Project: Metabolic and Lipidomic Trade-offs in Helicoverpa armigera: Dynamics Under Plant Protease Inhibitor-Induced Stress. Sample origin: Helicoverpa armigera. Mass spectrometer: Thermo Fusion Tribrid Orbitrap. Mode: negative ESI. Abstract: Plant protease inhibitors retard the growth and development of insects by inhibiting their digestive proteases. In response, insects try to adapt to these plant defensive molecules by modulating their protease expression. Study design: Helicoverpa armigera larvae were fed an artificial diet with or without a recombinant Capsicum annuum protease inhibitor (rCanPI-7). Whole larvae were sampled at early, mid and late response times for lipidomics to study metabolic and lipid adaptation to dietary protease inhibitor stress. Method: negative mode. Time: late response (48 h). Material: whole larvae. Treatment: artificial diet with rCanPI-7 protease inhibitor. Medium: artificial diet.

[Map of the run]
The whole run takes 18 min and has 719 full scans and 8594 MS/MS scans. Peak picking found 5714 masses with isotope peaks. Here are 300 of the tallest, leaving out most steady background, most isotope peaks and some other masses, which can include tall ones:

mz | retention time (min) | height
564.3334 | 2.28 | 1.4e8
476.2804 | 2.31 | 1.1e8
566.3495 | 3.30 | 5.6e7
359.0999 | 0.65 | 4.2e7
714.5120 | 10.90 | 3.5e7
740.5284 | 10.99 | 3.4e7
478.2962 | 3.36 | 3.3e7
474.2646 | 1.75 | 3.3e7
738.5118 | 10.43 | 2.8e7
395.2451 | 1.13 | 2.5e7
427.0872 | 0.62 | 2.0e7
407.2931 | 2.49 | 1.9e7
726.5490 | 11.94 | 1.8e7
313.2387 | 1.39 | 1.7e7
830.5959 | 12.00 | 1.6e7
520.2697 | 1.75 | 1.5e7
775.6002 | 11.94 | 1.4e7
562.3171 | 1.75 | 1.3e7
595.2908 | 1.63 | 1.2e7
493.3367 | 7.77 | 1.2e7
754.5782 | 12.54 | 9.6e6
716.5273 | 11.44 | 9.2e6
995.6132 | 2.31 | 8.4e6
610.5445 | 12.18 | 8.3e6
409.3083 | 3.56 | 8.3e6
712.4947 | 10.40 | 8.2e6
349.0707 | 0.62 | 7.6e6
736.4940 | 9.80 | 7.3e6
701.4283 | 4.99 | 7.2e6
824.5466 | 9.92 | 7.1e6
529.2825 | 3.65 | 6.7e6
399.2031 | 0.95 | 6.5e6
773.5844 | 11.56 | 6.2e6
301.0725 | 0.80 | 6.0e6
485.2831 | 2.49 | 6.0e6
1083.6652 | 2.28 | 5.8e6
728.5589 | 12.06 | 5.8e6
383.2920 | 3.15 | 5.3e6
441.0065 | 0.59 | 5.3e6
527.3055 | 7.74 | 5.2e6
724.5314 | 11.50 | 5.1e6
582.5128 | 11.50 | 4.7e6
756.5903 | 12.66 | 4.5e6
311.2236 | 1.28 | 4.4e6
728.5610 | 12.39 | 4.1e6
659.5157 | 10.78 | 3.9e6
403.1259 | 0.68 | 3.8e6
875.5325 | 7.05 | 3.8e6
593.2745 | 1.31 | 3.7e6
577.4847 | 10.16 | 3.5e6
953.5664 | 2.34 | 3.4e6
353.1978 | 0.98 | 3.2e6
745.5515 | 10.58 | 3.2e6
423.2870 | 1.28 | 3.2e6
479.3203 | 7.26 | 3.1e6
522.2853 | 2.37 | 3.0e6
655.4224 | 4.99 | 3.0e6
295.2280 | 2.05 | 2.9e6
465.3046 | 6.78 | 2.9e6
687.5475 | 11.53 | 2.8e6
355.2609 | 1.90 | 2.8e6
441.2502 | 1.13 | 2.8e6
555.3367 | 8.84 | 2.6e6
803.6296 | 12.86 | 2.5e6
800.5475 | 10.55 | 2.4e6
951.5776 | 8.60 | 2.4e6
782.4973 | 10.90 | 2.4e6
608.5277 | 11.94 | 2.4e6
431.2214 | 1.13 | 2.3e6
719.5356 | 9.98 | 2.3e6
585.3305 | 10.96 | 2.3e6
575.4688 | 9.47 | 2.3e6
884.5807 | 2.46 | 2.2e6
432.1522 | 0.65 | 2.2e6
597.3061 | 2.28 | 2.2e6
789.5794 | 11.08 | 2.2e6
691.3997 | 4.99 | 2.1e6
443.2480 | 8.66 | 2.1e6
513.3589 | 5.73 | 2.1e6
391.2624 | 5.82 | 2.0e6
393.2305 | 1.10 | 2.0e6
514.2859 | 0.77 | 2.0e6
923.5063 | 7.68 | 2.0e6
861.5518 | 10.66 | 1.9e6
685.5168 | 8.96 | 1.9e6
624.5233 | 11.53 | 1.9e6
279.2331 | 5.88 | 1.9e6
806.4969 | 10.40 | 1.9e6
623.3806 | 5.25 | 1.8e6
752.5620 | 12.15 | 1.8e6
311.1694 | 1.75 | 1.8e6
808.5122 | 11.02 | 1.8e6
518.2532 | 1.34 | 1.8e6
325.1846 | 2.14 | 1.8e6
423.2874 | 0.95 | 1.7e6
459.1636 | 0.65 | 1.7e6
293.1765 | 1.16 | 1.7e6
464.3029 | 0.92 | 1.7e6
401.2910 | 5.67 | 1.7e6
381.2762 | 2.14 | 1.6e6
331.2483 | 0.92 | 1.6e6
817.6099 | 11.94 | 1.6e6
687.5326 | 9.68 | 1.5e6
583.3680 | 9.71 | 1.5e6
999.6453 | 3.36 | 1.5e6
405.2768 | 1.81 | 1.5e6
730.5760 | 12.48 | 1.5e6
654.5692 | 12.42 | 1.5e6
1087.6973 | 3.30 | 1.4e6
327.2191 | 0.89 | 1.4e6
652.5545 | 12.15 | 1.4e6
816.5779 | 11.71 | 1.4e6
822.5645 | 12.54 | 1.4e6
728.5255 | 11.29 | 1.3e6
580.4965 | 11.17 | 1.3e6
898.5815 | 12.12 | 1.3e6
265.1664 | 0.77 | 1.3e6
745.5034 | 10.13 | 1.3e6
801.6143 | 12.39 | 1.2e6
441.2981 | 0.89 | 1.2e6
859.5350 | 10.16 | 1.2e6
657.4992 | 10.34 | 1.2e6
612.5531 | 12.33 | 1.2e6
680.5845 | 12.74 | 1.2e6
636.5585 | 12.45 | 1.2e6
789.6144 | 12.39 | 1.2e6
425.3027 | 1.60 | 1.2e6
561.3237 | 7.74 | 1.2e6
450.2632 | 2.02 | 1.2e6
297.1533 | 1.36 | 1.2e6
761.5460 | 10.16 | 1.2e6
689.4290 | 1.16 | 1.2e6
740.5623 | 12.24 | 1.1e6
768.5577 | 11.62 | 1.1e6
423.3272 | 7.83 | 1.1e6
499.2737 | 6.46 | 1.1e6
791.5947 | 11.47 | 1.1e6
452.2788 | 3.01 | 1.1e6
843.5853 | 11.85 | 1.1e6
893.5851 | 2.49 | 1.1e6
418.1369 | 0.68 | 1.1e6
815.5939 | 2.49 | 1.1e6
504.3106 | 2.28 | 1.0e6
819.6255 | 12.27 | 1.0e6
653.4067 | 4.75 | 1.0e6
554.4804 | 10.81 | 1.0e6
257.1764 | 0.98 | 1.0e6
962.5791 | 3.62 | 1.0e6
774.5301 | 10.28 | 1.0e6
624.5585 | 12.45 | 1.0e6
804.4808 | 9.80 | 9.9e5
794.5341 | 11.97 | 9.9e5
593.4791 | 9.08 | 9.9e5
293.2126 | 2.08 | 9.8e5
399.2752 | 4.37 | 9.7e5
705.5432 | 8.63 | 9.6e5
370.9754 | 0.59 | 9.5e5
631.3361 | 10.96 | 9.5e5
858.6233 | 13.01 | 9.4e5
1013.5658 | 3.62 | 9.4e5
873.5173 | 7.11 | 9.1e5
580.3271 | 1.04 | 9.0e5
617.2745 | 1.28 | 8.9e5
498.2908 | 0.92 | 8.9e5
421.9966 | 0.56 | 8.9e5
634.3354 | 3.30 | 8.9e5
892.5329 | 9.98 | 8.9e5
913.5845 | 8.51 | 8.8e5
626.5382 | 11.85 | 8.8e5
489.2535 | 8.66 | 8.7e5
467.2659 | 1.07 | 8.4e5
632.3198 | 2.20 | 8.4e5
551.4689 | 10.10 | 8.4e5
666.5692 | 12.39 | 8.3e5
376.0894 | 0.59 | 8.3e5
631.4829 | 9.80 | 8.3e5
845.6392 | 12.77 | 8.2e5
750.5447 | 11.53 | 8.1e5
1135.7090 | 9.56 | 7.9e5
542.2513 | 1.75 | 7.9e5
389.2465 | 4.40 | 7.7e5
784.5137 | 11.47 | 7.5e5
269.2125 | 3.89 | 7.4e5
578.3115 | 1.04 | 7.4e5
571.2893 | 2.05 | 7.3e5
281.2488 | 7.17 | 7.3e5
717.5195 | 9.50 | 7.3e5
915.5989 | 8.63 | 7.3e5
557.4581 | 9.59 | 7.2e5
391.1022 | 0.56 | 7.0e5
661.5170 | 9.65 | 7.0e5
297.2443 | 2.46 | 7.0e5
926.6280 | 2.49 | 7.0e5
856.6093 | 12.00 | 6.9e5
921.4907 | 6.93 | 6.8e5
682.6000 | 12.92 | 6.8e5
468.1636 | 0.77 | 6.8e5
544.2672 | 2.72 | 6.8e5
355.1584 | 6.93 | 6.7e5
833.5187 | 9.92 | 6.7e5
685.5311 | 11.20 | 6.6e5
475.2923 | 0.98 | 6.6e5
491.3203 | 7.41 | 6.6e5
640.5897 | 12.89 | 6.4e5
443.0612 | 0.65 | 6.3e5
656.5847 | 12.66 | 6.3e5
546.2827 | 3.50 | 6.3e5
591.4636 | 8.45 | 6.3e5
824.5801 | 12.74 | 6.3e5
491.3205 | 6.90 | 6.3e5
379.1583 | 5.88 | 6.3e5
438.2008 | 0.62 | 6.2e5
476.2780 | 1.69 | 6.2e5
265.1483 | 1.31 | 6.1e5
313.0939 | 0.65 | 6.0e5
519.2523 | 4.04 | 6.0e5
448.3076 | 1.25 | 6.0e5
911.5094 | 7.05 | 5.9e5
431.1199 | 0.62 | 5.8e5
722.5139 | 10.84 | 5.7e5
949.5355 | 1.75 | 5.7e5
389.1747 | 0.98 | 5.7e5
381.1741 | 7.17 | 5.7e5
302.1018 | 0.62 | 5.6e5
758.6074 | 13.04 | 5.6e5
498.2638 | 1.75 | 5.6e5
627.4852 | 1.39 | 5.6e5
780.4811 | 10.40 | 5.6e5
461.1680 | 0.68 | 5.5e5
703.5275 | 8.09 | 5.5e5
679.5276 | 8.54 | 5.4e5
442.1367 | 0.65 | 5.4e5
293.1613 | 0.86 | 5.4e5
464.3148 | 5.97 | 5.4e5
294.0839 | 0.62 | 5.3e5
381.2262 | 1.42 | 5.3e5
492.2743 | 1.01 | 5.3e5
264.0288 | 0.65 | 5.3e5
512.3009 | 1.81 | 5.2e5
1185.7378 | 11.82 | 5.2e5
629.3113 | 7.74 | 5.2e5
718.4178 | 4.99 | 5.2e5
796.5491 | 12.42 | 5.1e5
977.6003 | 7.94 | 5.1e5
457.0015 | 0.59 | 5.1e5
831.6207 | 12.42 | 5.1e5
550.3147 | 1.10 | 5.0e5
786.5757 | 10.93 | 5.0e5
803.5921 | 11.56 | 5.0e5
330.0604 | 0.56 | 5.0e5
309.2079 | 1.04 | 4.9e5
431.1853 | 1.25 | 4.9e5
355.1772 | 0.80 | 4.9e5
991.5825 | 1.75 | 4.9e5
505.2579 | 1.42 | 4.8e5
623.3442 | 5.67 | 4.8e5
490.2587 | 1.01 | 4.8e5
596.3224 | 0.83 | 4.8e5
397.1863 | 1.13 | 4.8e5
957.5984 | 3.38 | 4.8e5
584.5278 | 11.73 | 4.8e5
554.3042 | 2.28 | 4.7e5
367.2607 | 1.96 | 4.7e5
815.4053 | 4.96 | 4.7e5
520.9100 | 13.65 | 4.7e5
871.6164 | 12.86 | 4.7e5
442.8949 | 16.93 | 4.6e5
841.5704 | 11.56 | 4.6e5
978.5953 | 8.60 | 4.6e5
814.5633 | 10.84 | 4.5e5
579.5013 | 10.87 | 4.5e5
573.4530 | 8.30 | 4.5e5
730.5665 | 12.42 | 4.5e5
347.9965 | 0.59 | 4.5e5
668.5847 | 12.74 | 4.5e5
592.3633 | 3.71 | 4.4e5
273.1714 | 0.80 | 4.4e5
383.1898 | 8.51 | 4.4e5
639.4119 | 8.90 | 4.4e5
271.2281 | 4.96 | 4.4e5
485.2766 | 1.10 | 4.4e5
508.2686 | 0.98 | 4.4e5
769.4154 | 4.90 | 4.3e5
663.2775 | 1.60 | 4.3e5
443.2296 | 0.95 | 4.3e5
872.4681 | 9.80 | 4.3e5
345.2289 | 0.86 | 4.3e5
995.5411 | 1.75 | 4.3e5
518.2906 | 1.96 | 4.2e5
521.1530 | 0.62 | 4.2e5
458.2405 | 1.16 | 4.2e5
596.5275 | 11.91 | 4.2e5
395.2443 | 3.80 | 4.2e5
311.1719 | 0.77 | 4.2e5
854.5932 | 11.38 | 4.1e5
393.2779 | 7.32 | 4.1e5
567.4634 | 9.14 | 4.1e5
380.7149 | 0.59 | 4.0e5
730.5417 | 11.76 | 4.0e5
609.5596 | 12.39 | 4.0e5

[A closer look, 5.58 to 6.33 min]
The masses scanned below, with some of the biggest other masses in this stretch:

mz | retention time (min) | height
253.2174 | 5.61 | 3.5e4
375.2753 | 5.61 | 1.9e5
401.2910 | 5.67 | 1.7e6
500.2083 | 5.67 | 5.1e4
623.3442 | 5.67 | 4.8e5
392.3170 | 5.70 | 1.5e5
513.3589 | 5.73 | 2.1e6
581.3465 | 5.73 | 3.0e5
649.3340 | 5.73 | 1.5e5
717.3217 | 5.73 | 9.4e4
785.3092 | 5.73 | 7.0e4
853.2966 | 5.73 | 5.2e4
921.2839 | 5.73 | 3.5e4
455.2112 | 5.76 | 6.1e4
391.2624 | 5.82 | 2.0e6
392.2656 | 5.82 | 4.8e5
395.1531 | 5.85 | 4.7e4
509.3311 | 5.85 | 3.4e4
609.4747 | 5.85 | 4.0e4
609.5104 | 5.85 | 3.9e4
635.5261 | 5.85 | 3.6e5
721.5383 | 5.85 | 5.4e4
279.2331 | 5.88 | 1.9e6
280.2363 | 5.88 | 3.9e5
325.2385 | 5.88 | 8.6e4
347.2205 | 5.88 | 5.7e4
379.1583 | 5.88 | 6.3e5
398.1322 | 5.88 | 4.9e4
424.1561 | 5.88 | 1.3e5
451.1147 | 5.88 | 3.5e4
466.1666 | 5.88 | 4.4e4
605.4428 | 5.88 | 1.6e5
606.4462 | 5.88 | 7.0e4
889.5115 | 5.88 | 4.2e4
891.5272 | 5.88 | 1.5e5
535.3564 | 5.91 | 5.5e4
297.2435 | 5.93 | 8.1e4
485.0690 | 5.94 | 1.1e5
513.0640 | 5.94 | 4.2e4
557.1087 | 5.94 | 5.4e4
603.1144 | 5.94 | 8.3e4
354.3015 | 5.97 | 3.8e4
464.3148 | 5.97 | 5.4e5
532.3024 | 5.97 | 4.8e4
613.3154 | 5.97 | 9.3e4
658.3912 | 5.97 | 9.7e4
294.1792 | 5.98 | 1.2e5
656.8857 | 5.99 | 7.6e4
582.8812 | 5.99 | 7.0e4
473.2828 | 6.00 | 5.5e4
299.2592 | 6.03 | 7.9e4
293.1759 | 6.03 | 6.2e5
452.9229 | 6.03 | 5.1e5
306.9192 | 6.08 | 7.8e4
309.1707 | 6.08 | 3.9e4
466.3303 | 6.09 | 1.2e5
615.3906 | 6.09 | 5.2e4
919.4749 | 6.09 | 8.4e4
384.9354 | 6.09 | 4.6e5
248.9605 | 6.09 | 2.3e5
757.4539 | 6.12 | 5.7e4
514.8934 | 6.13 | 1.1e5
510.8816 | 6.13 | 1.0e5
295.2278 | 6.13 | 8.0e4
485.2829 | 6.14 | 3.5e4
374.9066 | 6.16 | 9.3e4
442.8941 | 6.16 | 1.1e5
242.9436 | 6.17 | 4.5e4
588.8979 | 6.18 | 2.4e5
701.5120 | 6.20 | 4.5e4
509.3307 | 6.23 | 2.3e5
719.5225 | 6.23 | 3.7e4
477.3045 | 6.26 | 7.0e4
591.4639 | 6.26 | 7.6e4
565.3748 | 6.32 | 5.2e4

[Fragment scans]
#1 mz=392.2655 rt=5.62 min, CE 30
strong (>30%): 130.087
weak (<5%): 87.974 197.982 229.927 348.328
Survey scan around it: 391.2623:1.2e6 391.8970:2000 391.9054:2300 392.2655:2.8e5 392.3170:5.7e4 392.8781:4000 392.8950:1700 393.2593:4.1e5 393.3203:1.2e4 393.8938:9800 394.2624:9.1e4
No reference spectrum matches. Ranked ion formulas (unconfirmed): C19H38NO7- 0.57.

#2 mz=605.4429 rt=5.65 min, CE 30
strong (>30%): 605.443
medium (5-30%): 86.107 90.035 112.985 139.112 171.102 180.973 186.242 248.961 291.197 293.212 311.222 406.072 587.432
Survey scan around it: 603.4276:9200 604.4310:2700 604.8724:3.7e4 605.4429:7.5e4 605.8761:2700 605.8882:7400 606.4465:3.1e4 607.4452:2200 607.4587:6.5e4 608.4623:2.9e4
Best ion formula, uncertain: C36H61O7-.

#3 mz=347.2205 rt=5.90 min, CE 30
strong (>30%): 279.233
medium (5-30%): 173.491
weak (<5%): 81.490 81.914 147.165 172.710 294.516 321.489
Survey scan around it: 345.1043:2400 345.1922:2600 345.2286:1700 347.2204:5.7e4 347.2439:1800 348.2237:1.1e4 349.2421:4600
Ion formula C19H32NaO4-; adduct and structure open. Another ion of the same compound would help confirm this.
Annotated peaks: m/z 279.233 C18H31O2- (CHNaO2 lost)

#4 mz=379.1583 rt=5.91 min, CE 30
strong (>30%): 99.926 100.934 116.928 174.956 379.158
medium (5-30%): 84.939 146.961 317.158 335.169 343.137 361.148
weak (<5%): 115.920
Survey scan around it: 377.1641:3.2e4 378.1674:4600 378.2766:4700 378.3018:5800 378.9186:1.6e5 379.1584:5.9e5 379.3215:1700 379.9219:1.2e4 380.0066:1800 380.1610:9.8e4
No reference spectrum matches. Formula: undetermined. Precursor loses H2O to 361.148, CO2 to 335.169.

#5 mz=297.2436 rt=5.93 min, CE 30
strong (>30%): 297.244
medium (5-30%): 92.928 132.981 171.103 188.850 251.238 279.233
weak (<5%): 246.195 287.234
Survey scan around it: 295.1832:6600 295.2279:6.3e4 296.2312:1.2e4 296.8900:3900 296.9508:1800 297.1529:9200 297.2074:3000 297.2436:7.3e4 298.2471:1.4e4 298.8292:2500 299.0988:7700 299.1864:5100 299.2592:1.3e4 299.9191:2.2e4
Ion formula C18H33O3-; adduct and structure open. A better scan would help confirm this.
Annotated peaks: m/z 171.103 C9H15O3- (C9H18 lost); m/z 251.238 C17H31O- (CH2O2 lost); m/z 279.233 C18H31O2- (H2O lost); m/z 297.244 precursor

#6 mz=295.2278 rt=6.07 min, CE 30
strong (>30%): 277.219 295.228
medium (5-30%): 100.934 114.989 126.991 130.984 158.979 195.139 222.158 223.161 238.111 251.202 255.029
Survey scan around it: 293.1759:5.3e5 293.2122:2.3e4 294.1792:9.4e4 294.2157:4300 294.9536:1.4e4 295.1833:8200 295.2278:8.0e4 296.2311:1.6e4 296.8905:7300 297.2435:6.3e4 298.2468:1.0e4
Ion formula C18H31O3-; adduct and structure open.

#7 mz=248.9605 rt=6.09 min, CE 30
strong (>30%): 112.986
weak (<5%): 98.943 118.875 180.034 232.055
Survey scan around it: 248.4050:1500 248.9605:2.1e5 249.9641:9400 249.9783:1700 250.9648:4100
Reads as inorganic or metal-containing ion.

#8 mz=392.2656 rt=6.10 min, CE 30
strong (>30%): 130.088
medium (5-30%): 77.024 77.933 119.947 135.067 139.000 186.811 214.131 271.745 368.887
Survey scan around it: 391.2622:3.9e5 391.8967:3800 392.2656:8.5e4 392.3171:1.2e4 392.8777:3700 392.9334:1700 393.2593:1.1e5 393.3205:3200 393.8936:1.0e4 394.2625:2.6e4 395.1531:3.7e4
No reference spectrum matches. Ranked ion formulas (unconfirmed): C19H38NO7- 0.12.

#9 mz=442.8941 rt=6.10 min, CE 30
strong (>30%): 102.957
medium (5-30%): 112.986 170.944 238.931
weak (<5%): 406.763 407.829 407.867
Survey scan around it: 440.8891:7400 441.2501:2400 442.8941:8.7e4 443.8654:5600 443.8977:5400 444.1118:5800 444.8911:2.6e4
Reads as inorganic or metal-containing ion.

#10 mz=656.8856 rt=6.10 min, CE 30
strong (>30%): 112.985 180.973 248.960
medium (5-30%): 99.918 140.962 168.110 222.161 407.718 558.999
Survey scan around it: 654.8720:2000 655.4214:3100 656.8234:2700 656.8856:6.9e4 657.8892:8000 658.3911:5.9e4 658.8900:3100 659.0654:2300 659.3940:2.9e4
Reads as inorganic or metal-containing ion.

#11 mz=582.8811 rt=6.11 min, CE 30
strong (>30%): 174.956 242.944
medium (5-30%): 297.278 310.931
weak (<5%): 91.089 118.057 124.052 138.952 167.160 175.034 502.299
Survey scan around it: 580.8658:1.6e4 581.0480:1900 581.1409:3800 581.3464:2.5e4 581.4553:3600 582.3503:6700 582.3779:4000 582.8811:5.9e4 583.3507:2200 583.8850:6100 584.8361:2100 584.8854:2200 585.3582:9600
Reads as inorganic or metal-containing ion.

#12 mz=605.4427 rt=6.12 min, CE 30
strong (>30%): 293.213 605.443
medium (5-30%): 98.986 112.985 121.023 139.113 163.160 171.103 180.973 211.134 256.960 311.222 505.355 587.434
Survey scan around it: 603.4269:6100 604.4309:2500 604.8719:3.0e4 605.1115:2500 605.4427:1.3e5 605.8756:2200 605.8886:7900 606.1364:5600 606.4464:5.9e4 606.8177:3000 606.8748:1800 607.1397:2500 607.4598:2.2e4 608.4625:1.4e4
Best ion formula, uncertain: C36H61O7-.
Annotated peaks: m/z 139.113 C9H15O-; m/z 171.103 C9H15O3-; m/z 211.134 C12H19O3-; m/z 293.213 C18H29O3-; m/z 311.222 C18H31O4-; m/z 505.355 C30H49O6- (C6H12O lost); m/z 587.434 C36H59O6- (H2O lost); m/z 605.443 precursor

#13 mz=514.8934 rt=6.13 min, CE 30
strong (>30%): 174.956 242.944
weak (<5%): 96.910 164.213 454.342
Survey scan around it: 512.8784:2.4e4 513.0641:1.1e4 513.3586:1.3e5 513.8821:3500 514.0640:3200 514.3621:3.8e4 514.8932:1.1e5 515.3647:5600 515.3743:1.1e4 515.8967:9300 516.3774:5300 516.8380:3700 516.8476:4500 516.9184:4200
Reads as inorganic or metal-containing ion.

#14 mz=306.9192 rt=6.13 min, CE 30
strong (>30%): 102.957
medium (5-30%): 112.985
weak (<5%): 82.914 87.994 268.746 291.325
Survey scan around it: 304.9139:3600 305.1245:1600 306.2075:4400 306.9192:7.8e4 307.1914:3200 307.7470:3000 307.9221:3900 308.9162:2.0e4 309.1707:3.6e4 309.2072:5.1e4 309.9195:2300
Likely salt cluster ion: C4H4O8ClNa4-.

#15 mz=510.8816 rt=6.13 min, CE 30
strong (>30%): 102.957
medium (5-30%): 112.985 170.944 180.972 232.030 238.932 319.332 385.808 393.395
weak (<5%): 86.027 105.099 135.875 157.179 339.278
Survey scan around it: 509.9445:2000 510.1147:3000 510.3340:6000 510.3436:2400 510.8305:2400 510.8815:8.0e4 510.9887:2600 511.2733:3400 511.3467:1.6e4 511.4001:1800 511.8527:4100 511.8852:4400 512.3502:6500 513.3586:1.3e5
Reads as inorganic or metal-containing ion.

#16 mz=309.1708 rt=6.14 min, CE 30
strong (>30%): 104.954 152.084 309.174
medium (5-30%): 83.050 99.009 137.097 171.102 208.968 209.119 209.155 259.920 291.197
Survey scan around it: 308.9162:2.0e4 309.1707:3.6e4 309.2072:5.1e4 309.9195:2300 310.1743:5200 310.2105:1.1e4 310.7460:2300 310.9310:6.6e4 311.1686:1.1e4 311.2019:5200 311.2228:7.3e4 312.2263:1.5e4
Best ion formula, uncertain: C17H25O5-. A better scan would help confirm this. The spectrum may be mixed.

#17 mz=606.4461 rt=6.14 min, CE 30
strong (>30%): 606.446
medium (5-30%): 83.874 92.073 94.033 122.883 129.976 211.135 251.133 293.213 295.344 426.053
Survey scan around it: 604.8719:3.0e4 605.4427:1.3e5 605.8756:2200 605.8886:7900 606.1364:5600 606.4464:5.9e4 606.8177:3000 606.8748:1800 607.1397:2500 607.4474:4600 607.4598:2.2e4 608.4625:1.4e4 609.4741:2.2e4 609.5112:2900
Best ion formula, uncertain: C36H61O7-. The selected precursor is its M+1 isotope peak.

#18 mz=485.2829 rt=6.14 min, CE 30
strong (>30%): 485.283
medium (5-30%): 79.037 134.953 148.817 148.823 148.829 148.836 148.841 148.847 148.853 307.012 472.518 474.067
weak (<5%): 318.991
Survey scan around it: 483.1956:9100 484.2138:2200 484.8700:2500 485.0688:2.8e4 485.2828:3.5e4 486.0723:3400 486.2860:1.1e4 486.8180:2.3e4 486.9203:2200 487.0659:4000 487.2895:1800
Best ion formula, uncertain: C36H37O-. Possibly formed in the source.

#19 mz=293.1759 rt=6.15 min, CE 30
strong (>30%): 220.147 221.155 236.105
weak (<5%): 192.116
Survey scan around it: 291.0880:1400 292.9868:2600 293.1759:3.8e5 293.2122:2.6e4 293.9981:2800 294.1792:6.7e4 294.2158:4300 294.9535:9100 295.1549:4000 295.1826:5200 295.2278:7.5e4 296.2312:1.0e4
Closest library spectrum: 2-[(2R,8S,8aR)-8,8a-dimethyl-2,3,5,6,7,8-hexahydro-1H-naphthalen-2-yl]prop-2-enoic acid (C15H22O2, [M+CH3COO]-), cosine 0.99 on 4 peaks; too weak to name it. Ranked ion formulas (unconfirmed): C17H25O4- 0.89.

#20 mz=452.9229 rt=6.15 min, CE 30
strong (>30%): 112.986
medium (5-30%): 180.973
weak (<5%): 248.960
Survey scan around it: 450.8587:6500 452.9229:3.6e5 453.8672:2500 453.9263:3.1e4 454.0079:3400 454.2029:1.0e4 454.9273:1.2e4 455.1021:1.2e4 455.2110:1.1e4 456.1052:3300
Likely salt cluster ion: C7H7O14Na6-.

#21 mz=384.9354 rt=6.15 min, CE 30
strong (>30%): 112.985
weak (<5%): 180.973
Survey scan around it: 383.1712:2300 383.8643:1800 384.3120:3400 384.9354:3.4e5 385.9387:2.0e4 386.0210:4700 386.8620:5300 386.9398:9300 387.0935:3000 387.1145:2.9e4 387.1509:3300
Likely salt cluster ion: C6O6F9Na2-.

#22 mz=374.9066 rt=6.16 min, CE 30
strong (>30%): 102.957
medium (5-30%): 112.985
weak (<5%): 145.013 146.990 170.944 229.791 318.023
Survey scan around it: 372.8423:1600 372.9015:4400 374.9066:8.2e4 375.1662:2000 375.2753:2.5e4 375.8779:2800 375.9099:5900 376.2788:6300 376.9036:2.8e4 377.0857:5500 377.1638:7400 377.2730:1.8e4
Likely salt cluster ion: C5H5O10ClNa5-.

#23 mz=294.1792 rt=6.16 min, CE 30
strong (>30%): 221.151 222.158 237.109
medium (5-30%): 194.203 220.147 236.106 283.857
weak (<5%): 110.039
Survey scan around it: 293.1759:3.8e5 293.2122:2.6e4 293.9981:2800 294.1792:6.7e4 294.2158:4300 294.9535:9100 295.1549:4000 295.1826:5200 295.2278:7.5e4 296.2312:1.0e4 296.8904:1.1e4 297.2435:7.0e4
Ion formula C17H25O4-; adduct and structure open. The selected precursor is its M+1 isotope peak.

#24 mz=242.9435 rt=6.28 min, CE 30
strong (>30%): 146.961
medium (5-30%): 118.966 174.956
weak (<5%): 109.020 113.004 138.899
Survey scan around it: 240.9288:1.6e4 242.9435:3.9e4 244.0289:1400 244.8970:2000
Reads as inorganic or metal-containing ion. A better scan would help confirm this.

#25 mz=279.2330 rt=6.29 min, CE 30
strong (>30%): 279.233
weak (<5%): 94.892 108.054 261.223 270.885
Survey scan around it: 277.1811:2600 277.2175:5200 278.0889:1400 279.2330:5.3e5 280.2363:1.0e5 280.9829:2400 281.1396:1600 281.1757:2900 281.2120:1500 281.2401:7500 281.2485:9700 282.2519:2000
Ion formula C18H31O2-; adduct and structure open. Possibly formed in the source.

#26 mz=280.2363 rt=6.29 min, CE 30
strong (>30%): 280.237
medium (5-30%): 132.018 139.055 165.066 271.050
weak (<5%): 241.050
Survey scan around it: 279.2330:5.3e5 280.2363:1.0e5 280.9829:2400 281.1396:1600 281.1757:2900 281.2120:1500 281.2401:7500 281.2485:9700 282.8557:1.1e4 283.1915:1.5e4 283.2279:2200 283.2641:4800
Ion formula C18H31O2-; adduct and structure open. The selected precursor is its M+1 isotope peak.

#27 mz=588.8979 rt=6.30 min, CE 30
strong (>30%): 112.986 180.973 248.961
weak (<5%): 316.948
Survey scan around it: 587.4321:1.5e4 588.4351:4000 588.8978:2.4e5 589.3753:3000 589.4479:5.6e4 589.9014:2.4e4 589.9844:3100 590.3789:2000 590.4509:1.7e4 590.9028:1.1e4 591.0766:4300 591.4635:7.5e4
Reads as inorganic or metal-containing ion.

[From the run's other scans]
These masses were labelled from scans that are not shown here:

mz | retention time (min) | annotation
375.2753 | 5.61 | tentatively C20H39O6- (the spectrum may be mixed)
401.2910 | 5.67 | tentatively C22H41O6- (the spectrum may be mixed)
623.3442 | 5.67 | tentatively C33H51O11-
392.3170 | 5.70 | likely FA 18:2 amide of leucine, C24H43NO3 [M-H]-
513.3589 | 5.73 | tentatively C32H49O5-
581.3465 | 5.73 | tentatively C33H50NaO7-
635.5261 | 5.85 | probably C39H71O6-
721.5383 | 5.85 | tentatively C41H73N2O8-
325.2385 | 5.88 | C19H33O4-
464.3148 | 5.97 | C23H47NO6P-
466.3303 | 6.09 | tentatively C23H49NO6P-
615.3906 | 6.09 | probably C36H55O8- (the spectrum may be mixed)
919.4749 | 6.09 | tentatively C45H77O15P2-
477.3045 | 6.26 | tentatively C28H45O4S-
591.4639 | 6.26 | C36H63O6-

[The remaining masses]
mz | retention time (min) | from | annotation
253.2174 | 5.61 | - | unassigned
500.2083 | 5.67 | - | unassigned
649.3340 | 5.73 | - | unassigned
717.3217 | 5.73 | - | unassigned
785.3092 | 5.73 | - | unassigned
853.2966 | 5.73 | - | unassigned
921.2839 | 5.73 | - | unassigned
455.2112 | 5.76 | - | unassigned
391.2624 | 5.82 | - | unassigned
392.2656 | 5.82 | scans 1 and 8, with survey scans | probably an isotope peak of 391.2624
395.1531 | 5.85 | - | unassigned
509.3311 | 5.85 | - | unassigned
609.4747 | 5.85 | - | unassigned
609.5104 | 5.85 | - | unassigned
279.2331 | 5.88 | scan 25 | probably C18H31O2-
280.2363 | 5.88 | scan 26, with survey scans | probably an isotope peak of 279.2331
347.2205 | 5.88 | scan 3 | probably C19H32NaO4-
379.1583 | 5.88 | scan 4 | unassigned
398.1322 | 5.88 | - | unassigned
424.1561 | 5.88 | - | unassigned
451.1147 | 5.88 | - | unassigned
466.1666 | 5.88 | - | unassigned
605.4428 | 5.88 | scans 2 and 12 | tentatively C36H61O7-
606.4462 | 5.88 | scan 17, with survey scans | probably an isotope peak of 605.4428
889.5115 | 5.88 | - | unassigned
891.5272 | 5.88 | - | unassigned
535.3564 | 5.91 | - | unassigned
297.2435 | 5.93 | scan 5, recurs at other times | probably C18H33O3- (perhaps background, or a peak's tail)
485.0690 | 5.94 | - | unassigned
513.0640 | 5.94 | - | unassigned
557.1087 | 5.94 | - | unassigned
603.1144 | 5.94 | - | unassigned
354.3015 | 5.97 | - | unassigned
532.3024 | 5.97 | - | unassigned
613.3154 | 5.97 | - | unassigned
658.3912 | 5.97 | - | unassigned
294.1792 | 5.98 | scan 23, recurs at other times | perhaps an isotope peak of C17H25O4- (perhaps background, or a peak's tail)
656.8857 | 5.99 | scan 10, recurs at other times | probably an inorganic or metal-containing ion (perhaps background, or a peak's tail)
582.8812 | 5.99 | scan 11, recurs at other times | probably an inorganic or metal-containing ion (perhaps background, or a peak's tail)
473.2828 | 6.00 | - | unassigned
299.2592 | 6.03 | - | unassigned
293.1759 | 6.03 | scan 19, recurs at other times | unassigned (perhaps background, or a peak's tail)
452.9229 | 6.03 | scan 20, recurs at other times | probably a salt cluster ion (perhaps background, or a peak's tail)
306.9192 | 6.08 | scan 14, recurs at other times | probably a salt cluster ion (perhaps background, or a peak's tail)
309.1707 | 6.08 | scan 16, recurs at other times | tentatively C17H25O5- (the spectrum may be mixed) (perhaps background, or a peak's tail)
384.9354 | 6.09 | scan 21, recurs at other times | probably a salt cluster ion (perhaps background, or a peak's tail)
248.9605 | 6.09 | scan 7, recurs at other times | probably an inorganic or metal-containing ion (perhaps background, or a peak's tail)
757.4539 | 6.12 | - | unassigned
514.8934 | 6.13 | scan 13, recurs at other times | probably an inorganic or metal-containing ion (perhaps background, or a peak's tail)
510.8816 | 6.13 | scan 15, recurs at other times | probably an inorganic or metal-containing ion (perhaps background, or a peak's tail)
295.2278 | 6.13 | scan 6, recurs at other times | probably C18H31O3- (perhaps background, or a peak's tail)
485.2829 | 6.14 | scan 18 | tentatively C36H37O-
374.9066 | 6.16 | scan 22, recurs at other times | probably a salt cluster ion (perhaps background, or a peak's tail)
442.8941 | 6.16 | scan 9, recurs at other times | probably an inorganic or metal-containing ion (perhaps background, or a peak's tail)
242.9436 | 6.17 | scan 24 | probably an inorganic or metal-containing ion
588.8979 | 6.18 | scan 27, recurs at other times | probably an inorganic or metal-containing ion (perhaps background, or a peak's tail)
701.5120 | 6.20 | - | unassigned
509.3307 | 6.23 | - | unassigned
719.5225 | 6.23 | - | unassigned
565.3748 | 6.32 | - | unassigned